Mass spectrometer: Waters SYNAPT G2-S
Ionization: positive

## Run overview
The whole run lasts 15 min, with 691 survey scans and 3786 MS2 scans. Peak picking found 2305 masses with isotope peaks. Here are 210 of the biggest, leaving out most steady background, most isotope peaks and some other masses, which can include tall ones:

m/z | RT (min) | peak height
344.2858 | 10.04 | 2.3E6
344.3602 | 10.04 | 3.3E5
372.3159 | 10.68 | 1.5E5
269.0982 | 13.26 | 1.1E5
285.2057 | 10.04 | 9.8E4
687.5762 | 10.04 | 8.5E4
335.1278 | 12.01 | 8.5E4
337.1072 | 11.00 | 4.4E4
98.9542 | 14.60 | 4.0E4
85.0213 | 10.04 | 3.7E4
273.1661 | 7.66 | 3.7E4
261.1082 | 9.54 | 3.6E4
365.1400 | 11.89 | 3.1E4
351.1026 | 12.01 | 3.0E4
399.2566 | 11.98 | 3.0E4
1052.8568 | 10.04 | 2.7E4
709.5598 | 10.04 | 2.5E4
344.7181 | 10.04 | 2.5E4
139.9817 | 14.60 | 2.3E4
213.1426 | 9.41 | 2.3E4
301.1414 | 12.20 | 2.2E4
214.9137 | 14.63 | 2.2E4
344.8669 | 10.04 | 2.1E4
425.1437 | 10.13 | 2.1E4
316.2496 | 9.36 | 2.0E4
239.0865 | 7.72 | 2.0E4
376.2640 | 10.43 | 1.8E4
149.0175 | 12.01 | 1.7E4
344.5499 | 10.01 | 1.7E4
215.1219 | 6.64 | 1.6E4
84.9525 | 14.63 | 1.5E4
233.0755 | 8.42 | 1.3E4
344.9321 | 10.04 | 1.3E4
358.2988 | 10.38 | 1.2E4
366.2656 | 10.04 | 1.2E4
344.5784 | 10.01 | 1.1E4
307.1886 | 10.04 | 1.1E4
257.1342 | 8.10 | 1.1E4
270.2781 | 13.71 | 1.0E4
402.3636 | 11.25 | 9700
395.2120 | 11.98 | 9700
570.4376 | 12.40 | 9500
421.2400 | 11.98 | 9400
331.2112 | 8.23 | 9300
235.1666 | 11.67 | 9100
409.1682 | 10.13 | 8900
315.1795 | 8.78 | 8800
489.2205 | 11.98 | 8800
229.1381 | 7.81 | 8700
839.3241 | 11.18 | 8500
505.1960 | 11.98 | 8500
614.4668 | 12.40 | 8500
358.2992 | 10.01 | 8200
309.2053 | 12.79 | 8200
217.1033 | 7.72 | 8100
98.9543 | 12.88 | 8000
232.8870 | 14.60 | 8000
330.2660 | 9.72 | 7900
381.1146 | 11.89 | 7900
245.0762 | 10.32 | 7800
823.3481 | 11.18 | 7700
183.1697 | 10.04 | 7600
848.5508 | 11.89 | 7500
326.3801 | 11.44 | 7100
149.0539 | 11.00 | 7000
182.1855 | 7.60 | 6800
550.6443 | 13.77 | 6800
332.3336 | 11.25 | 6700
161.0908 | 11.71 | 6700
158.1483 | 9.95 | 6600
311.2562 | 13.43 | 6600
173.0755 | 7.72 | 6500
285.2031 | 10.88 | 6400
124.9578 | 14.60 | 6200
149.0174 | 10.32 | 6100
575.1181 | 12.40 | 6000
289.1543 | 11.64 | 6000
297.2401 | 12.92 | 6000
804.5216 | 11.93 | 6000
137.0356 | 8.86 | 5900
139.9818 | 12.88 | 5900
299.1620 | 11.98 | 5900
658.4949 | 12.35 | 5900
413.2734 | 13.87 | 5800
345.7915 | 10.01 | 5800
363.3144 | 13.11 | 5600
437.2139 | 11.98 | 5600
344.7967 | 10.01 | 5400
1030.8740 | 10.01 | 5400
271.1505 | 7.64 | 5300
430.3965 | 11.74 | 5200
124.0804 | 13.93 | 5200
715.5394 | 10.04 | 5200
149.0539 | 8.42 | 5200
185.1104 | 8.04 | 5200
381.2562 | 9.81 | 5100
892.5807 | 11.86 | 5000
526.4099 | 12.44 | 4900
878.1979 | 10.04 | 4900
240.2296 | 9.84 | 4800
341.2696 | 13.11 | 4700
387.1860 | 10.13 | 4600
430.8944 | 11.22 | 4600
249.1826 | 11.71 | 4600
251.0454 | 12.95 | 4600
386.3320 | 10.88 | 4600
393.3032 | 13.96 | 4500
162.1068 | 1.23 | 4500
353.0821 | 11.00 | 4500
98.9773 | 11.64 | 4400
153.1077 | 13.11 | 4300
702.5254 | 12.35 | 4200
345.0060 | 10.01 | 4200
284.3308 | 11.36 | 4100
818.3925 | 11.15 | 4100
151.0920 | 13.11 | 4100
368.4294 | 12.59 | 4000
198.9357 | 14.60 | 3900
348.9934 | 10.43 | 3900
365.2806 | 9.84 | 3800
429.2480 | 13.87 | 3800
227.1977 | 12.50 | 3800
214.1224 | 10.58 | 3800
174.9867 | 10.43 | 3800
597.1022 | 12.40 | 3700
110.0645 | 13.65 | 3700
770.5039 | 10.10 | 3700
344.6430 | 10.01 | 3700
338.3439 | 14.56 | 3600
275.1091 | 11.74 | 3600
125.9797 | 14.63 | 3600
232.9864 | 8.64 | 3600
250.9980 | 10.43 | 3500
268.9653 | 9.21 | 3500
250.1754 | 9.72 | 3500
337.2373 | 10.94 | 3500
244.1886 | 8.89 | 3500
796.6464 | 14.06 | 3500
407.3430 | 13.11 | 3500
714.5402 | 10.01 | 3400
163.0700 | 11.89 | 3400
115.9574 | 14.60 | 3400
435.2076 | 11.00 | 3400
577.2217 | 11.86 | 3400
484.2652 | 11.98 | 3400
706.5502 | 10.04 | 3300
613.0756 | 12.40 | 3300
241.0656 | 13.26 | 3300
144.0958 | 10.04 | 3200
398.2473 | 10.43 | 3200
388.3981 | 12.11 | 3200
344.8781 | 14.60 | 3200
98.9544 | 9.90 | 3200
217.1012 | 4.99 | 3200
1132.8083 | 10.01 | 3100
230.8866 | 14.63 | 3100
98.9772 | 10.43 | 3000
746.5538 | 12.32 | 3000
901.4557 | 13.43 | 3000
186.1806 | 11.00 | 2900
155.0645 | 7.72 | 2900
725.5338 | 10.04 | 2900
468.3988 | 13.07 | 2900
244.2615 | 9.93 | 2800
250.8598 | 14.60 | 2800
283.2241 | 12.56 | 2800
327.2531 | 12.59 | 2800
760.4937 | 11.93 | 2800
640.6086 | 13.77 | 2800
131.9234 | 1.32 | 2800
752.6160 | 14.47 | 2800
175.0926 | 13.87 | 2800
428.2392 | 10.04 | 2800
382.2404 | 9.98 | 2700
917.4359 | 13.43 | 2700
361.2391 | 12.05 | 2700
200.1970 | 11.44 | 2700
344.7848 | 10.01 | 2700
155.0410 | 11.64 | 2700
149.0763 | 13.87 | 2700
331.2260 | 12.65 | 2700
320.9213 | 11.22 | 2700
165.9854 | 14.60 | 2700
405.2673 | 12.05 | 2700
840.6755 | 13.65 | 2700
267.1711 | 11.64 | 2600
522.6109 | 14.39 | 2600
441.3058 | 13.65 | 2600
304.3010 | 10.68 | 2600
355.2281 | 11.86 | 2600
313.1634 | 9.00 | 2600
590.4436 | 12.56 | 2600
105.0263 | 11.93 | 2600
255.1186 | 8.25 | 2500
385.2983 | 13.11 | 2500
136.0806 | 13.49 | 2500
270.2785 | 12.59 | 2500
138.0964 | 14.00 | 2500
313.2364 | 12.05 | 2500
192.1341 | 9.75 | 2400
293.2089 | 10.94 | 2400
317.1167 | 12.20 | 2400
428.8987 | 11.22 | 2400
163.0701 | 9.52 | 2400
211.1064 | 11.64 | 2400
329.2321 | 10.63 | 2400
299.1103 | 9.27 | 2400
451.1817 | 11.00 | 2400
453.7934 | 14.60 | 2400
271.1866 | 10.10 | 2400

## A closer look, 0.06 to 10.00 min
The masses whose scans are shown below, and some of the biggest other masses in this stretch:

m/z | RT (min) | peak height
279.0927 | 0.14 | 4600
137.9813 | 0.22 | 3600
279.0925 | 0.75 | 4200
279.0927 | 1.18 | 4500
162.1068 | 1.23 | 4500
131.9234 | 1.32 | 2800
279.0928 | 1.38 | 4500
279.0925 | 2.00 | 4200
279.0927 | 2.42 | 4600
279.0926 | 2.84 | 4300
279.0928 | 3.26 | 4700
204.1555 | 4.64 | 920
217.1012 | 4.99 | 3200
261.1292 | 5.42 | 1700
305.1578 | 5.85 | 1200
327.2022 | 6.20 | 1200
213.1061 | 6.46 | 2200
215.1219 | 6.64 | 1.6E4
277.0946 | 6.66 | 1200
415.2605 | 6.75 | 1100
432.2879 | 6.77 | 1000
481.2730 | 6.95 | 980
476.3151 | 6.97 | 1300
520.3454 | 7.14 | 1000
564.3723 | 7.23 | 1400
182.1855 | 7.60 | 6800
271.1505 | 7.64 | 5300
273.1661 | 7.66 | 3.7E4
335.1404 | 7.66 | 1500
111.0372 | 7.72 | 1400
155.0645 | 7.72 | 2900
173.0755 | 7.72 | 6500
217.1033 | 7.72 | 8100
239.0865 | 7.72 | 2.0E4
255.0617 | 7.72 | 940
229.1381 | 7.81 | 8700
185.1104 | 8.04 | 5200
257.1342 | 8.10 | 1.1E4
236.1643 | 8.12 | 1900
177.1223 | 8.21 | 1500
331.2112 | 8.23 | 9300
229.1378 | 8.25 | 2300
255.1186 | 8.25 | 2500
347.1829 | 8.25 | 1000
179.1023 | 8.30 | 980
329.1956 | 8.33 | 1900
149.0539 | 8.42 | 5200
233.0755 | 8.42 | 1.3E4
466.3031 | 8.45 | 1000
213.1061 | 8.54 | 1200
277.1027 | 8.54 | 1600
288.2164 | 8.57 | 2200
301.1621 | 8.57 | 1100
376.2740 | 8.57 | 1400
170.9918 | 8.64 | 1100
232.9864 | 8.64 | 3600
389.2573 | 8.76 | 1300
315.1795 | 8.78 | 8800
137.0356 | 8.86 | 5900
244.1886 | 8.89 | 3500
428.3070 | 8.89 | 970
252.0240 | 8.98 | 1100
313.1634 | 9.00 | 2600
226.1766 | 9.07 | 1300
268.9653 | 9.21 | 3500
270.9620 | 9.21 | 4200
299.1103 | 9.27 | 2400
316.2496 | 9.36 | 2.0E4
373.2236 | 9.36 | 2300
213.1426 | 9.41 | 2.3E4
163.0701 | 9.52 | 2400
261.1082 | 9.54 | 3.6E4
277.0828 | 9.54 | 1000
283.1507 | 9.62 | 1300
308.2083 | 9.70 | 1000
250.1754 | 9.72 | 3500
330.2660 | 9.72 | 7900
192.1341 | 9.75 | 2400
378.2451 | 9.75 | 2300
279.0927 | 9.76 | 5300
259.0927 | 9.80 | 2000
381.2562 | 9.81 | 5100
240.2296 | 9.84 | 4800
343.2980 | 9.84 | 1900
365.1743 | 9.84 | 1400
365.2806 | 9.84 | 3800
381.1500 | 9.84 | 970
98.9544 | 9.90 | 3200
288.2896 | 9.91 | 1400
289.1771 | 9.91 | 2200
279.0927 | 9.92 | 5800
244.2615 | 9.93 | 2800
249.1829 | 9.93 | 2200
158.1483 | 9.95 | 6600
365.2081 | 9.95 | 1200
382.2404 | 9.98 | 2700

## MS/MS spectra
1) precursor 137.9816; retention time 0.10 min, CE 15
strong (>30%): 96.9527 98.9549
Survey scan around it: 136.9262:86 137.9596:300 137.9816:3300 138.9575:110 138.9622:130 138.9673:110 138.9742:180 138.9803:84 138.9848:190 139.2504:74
Reads as inorganic or metal-containing ion. A better scan would help confirm this. (p = 0.78)

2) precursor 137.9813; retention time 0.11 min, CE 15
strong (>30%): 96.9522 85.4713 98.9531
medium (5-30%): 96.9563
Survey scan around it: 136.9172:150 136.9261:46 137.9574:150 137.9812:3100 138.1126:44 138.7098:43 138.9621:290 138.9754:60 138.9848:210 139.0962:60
Reads as inorganic or metal-containing ion. (p = 0.80)

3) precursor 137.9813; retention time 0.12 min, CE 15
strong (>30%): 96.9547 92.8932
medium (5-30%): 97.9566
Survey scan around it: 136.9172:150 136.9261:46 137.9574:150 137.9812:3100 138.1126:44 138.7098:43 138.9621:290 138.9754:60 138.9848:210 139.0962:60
Reads as inorganic or metal-containing ion. A better scan would help confirm this. (p = 0.78)

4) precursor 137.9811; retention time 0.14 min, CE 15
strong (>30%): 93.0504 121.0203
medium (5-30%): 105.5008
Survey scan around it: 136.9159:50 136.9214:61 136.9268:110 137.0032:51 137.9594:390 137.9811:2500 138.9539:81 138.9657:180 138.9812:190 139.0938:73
Reads as inorganic or metal-containing ion. A better scan would help confirm this. (p = 0.78)

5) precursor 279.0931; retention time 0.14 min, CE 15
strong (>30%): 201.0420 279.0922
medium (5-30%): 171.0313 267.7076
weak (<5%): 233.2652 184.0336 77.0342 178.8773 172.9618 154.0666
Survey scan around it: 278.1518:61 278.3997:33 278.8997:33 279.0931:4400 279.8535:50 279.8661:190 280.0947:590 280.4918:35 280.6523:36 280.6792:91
[M+H]+ of C18H15OP; best candidate, uncertain: Triphenylphosphine oxide, O=P(c1ccccc1)(c1ccccc1)c1ccccc1. Much of the strong signal is not assigned to this ion.

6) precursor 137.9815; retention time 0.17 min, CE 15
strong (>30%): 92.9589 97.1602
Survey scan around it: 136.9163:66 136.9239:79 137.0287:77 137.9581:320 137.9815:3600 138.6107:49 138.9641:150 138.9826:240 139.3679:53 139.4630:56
Reads as inorganic or metal-containing ion. A better scan would help confirm this. (p = 0.78)

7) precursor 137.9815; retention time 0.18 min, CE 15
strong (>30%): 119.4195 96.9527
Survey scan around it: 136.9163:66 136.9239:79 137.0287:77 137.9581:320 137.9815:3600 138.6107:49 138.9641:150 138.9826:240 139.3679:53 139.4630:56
Reads as inorganic or metal-containing ion. A better scan would help confirm this. (p = 0.78)

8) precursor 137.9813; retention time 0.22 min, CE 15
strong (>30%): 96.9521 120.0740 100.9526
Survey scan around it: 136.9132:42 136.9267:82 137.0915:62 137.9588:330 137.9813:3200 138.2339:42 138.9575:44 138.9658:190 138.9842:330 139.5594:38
Reads as inorganic or metal-containing ion. A better scan would help confirm this. (p = 0.78)

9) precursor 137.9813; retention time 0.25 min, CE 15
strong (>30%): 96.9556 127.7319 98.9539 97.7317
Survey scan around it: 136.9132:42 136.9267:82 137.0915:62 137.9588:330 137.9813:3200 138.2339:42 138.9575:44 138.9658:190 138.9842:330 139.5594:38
Reads as inorganic or metal-containing ion. A better scan would help confirm this. (p = 0.78)

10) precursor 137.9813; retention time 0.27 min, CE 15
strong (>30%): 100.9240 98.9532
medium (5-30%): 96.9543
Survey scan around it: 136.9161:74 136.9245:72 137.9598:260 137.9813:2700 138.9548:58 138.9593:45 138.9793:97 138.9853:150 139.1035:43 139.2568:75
Reads as inorganic or metal-containing ion. (p = 0.80)

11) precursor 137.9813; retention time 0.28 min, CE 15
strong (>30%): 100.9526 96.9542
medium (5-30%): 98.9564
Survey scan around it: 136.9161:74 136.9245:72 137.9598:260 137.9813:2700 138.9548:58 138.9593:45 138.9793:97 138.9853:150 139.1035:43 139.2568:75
Reads as inorganic or metal-containing ion. (p = 0.80)

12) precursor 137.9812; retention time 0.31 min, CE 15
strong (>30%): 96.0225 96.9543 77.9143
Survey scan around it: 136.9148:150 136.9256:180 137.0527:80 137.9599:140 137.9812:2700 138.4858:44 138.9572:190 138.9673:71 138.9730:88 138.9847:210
Reads as inorganic or metal-containing ion. A better scan would help confirm this. (p = 0.78)

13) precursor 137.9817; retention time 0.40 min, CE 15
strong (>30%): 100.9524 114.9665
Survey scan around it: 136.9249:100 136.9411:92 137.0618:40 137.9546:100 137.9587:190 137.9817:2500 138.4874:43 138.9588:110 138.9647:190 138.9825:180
Reads as inorganic or metal-containing ion. A better scan would help confirm this. (p = 0.78)

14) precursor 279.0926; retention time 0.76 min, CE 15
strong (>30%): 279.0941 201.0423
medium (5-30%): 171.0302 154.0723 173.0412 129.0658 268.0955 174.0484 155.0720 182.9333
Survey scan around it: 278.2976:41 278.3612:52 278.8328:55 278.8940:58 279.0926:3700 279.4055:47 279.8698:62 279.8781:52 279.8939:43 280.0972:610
Ion formula C18H16OP+; adduct and structure open. Much of the strong signal is not assigned to this ion.

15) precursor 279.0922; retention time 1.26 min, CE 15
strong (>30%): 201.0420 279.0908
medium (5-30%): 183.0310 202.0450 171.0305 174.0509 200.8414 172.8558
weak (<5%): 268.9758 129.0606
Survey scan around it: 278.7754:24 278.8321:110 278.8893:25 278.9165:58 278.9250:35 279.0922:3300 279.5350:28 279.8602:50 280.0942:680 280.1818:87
[M+H]+ of C18H15OP, probably Triphenylphosphine oxide, O=P(c1ccccc1)(c1ccccc1)c1ccccc1. Much of the strong signal is not assigned to this ion.

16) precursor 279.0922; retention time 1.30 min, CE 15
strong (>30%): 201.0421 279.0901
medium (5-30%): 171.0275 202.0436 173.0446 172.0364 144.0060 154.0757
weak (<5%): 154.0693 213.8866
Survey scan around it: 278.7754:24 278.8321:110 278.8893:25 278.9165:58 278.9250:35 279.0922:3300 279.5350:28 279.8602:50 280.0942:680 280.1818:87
[M+H]+ of C18H15OP, probably Triphenylphosphine oxide, O=P(c1ccccc1)(c1ccccc1)c1ccccc1. Much of the strong signal is not assigned to this ion.

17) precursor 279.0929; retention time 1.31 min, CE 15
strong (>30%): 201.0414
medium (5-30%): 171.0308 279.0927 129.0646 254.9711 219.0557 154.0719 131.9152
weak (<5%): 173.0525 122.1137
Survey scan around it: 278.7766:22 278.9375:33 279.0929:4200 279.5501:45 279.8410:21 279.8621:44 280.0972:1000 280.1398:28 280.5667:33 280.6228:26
[M+H]+ of C18H15OP; best candidate, uncertain: Triphenylphosphine oxide, O=P(c1ccccc1)(c1ccccc1)c1ccccc1. Much of the strong signal is not assigned to this ion.

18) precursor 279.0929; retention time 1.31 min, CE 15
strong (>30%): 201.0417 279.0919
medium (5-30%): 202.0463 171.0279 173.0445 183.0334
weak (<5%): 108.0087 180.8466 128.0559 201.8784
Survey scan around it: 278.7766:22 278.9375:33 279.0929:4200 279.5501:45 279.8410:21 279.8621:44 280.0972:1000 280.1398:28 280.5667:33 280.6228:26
[M+H]+ of C18H15OP, probably Triphenylphosphine oxide, O=P(c1ccccc1)(c1ccccc1)c1ccccc1. Much of the strong signal is not assigned to this ion.

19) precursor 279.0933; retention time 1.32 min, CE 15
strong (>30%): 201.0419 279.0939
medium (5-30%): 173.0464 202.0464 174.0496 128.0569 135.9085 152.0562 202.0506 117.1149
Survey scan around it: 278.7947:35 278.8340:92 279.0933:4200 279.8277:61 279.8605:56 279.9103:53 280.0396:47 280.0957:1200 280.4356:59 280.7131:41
Ion formula probably C18H16OP+. A better scan would help confirm this. Much of the strong signal is not assigned to this ion.

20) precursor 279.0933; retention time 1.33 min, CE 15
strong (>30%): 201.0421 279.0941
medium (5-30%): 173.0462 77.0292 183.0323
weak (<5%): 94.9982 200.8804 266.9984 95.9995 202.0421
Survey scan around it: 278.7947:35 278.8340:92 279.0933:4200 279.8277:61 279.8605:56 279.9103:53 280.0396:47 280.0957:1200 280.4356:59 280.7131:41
Ion formula C18H16OP+; adduct and structure open. A better scan would help confirm this. Much of the strong signal is not assigned to this ion.

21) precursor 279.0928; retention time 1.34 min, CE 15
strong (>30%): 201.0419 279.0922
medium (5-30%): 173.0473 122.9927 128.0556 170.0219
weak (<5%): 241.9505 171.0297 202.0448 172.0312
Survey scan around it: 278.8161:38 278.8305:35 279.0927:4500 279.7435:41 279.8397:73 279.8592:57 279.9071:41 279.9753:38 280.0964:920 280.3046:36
[M+H]+ of C18H15OP; best candidate, uncertain: Triphenylphosphine oxide, O=P(c1ccccc1)(c1ccccc1)c1ccccc1. Much of the strong signal is not assigned to this ion.

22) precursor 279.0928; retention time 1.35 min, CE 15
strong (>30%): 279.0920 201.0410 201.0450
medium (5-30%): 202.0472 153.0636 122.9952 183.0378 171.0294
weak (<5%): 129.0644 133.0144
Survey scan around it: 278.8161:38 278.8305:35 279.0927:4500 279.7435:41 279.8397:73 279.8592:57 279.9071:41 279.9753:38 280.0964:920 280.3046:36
Ion C18H16OP+, likely [M+H]+ of C18H15OP; structure open.

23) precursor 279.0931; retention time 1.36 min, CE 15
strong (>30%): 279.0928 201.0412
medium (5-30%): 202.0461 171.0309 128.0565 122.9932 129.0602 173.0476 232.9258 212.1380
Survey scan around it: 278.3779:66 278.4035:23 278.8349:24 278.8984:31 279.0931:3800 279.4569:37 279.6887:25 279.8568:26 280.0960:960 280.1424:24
[M+H]+ of C18H15OP; best candidate, uncertain: Triphenylphosphine oxide, O=P(c1ccccc1)(c1ccccc1)c1ccccc1. Much of the strong signal is not assigned to this ion.

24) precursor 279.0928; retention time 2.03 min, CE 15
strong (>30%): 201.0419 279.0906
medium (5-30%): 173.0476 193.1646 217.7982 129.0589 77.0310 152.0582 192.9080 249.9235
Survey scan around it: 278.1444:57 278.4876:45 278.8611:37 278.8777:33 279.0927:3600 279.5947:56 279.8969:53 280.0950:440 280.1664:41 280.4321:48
Ion formula C18H16OP+; adduct and structure open. Much of the strong signal is not assigned to this ion.

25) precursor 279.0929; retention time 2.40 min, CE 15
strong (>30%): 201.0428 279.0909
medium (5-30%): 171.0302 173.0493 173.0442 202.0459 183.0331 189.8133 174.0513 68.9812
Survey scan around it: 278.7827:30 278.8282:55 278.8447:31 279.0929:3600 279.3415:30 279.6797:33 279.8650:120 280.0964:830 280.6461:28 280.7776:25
[M+H]+ of C18H15OP, probably Triphenylphosphine oxide, O=P(c1ccccc1)(c1ccccc1)c1ccccc1. Much of the strong signal is not assigned to this ion.

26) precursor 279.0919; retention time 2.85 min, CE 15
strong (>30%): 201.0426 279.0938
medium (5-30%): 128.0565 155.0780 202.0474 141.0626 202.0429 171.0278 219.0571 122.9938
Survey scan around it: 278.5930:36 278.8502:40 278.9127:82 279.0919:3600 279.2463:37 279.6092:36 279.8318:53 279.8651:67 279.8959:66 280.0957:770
Ion formula C18H16OP+; adduct and structure open. Much of the strong signal is not assigned to this ion.

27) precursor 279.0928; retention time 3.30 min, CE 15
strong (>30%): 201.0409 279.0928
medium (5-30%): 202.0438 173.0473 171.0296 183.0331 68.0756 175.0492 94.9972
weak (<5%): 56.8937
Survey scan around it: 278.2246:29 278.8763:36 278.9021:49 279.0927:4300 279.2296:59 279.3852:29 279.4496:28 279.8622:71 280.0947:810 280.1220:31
[M+H]+ of C18H15OP, probably Triphenylphosphine oxide, O=P(c1ccccc1)(c1ccccc1)c1ccccc1. Much of the strong signal is not assigned to this ion.

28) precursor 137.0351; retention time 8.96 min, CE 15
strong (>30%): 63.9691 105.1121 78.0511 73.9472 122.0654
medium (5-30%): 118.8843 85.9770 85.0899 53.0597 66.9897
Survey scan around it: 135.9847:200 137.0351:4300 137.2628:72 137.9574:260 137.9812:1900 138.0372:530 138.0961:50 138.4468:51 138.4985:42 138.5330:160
Unassigned.

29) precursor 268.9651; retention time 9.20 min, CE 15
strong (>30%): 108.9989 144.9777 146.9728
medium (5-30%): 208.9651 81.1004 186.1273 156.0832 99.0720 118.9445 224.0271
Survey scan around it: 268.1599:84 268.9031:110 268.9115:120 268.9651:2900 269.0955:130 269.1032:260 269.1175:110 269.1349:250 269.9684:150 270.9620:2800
Formula candidates: C6H7Cl2N4O2S+ 0.08.

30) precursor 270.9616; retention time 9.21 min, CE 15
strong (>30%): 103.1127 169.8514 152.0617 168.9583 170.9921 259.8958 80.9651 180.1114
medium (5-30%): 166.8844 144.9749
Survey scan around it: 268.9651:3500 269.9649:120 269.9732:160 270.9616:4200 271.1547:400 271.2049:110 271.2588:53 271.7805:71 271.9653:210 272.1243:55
Unknown.

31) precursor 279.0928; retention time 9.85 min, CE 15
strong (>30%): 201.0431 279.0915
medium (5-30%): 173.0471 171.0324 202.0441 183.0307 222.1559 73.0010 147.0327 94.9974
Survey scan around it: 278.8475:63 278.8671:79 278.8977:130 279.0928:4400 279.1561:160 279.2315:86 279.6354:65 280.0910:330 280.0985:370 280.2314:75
Ion formula C18H16OP+; adduct and structure open. A better scan would help confirm this. Much of the strong signal is not assigned to this ion.

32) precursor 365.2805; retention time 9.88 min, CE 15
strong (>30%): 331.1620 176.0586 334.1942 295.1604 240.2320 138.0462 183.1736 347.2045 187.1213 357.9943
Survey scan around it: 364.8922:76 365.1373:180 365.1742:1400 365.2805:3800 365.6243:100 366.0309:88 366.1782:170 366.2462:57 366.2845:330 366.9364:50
Ion formula C19H38N2NaO3+; adduct and structure open. This ion alone may not settle the call. Much of the strong signal is not assigned to this ion.

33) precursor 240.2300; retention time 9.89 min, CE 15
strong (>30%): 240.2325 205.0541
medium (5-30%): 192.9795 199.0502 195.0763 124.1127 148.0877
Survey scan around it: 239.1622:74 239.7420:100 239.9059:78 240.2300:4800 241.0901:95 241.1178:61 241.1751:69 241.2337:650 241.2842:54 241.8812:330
Ion formula probably C15H30NO+. May be an in-source fragment. Much of the strong signal is not assigned to this ion.

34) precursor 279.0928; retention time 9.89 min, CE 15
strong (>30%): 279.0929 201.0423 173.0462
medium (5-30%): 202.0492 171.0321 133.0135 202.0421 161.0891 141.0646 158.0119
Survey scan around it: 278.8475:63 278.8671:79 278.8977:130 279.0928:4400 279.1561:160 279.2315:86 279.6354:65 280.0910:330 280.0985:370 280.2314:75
Ion formula C18H16OP+; adduct and structure open. Much of the strong signal is not assigned to this ion.

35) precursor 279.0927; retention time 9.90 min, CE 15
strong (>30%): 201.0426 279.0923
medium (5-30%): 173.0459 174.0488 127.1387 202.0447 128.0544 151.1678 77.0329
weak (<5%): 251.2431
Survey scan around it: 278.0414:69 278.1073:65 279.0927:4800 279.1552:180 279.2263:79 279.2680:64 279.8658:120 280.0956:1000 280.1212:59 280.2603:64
Ion formula C18H16OP+; adduct and structure open. Much of the strong signal is not assigned to this ion.

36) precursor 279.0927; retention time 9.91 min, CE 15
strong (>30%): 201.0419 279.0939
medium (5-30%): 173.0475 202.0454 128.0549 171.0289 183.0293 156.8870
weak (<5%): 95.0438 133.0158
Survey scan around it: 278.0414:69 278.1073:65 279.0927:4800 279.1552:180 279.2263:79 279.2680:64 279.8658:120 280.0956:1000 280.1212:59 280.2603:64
[M+H]+ of C18H15OP, probably Triphenylphosphine oxide, O=P(c1ccccc1)(c1ccccc1)c1ccccc1. Much of the strong signal is not assigned to this ion.

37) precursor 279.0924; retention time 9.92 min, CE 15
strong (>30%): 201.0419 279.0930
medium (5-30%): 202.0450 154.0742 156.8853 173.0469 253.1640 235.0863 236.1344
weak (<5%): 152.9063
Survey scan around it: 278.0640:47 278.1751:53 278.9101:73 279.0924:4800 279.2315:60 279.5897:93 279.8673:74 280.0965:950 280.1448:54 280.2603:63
Ion formula probably C18H16OP+. A better scan would help confirm this. Much of the strong signal is not assigned to this ion.

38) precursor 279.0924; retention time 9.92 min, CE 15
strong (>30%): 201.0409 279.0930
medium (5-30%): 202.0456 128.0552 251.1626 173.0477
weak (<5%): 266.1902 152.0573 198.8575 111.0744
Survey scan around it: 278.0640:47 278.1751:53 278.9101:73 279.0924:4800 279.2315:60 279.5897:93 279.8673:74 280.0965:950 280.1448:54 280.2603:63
[M+H]+ of C18H15OP, probably Triphenylphosphine oxide, O=P(c1ccccc1)(c1ccccc1)c1ccccc1. Much of the strong signal is not assigned to this ion.

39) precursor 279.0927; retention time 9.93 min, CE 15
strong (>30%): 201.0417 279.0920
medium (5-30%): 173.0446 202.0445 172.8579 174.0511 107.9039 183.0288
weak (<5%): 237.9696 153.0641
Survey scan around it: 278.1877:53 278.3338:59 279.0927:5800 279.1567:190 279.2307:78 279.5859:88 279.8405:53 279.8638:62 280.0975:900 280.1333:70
[M+H]+ of C18H15OP; best candidate, uncertain: Triphenylphosphine oxide, O=P(c1ccccc1)(c1ccccc1)c1ccccc1. Much of the strong signal is not assigned to this ion.

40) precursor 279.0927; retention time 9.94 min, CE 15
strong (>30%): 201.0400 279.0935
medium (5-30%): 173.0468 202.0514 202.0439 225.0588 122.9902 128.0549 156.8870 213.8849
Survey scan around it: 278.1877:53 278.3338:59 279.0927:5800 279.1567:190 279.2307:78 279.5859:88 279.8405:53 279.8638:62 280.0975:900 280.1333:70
[M+H]+ of C18H15OP; best candidate, uncertain: Triphenylphosphine oxide, O=P(c1ccccc1)(c1ccccc1)c1ccccc1. Much of the strong signal is not assigned to this ion.

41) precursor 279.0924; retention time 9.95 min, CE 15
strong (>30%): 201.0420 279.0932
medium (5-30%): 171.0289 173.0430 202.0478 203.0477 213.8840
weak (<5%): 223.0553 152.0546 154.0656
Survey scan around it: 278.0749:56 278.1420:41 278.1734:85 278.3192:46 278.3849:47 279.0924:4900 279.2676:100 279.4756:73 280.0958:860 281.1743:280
[M+H]+ of C18H15OP; best candidate, uncertain: Triphenylphosphine oxide, O=P(c1ccccc1)(c1ccccc1)c1ccccc1. Much of the strong signal is not assigned to this ion.

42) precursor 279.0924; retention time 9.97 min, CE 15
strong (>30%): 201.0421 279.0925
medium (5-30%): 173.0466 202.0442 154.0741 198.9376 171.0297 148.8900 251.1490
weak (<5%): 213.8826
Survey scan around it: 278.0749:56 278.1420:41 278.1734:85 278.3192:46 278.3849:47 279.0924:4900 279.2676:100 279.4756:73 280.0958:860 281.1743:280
Ion formula C18H16OP+; adduct and structure open. A better scan would help confirm this. Much of the strong signal is not assigned to this ion.

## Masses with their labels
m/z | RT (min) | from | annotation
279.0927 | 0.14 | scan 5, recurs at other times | tentatively Triphenylphosphine oxide, C18H15OP [M+H]+ (the spectrum may be mixed), usually a lab contaminant (perhaps background, or a peak's tail)
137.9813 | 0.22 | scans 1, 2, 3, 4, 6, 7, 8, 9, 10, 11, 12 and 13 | probably an inorganic or metal-containing ion
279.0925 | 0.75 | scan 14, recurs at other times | probably C18H16OP+ (the spectrum may be mixed) (perhaps background, or a peak's tail)
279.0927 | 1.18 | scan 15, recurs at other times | likely Triphenylphosphine oxide, C18H15OP [M+H]+ (the spectrum may be mixed), usually a lab contaminant (perhaps background, or a peak's tail)
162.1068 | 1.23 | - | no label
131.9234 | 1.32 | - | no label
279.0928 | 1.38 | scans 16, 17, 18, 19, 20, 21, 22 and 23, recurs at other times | likely Triphenylphosphine oxide, C18H15OP [M+H]+ (the spectrum may be mixed), usually a lab contaminant (perhaps background, or a peak's tail)
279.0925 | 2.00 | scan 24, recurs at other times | probably C18H16OP+ (the spectrum may be mixed) (perhaps background, or a peak's tail)
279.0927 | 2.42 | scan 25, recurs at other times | likely Triphenylphosphine oxide, C18H15OP [M+H]+ (the spectrum may be mixed), usually a lab contaminant (perhaps background, or a peak's tail)
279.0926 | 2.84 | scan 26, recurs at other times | probably C18H16OP+ (the spectrum may be mixed) (perhaps background, or a peak's tail)
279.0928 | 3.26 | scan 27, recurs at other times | likely Triphenylphosphine oxide, C18H15OP [M+H]+ (the spectrum may be mixed), usually a lab contaminant (perhaps background, or a peak's tail)
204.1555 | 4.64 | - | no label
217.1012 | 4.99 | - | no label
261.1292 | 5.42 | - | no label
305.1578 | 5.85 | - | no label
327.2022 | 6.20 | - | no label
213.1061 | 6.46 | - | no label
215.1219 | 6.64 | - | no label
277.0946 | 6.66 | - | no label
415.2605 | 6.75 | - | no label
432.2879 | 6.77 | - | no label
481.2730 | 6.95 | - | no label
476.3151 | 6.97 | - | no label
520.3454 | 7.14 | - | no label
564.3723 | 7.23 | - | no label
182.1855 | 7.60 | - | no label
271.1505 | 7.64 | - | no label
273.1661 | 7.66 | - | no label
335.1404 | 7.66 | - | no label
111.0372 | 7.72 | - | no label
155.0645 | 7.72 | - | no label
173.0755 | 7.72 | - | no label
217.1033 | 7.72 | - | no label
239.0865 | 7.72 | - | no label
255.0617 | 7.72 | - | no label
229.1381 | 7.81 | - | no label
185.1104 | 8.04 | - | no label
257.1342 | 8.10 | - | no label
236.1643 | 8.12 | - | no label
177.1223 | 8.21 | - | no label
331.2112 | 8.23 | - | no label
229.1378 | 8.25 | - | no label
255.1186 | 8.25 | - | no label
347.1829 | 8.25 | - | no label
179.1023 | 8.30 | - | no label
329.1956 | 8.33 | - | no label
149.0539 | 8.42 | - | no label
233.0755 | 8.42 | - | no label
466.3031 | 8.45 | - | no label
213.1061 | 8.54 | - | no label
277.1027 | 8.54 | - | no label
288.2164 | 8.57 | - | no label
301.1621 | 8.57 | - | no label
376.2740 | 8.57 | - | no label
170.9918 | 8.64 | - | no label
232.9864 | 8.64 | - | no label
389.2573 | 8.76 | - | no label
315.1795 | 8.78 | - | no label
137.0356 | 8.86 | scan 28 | no label
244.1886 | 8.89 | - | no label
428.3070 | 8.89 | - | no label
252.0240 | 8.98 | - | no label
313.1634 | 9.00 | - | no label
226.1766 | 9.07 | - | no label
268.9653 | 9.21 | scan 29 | no label
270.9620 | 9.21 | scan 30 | no label
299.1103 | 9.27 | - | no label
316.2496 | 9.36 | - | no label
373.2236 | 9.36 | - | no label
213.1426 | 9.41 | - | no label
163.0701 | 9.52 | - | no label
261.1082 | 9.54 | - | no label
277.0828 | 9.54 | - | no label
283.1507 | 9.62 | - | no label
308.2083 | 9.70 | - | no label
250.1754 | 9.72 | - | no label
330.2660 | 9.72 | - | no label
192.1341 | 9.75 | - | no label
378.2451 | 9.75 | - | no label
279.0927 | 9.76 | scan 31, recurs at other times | probably C18H16OP+ (the spectrum may be mixed) (perhaps background, or a peak's tail)
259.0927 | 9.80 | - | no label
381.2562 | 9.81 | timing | probably [M+K]+ of the molecule that gives 365.2806 (C19H38N2O3)
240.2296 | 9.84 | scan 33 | tentatively C15H30NO+ (the spectrum may be mixed)
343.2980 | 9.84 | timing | probably [M+H]+ of the molecule that gives 365.2806 (C19H38N2O3)
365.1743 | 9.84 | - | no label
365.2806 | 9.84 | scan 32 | probably C19H38N2NaO3+ (the spectrum may be mixed), which with 343.2980 and 381.2562 fits [M+Na]+ of C19H38N2O3
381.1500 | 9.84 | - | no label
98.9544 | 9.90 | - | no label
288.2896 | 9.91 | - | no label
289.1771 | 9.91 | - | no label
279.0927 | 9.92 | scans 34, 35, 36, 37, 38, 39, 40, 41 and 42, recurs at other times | likely Triphenylphosphine oxide, C18H15OP [M+H]+ (the spectrum may be mixed), usually a lab contaminant (perhaps background, or a peak's tail)
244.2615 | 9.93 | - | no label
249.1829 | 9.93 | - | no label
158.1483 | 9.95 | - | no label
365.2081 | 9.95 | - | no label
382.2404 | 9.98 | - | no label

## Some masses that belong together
- At 9.84 min, 3 masses probably come from one molecule, C19H38N2O3: 365.2806 [M+Na]+, 343.2980 [M+H]+ and 381.2562 [M+K]+.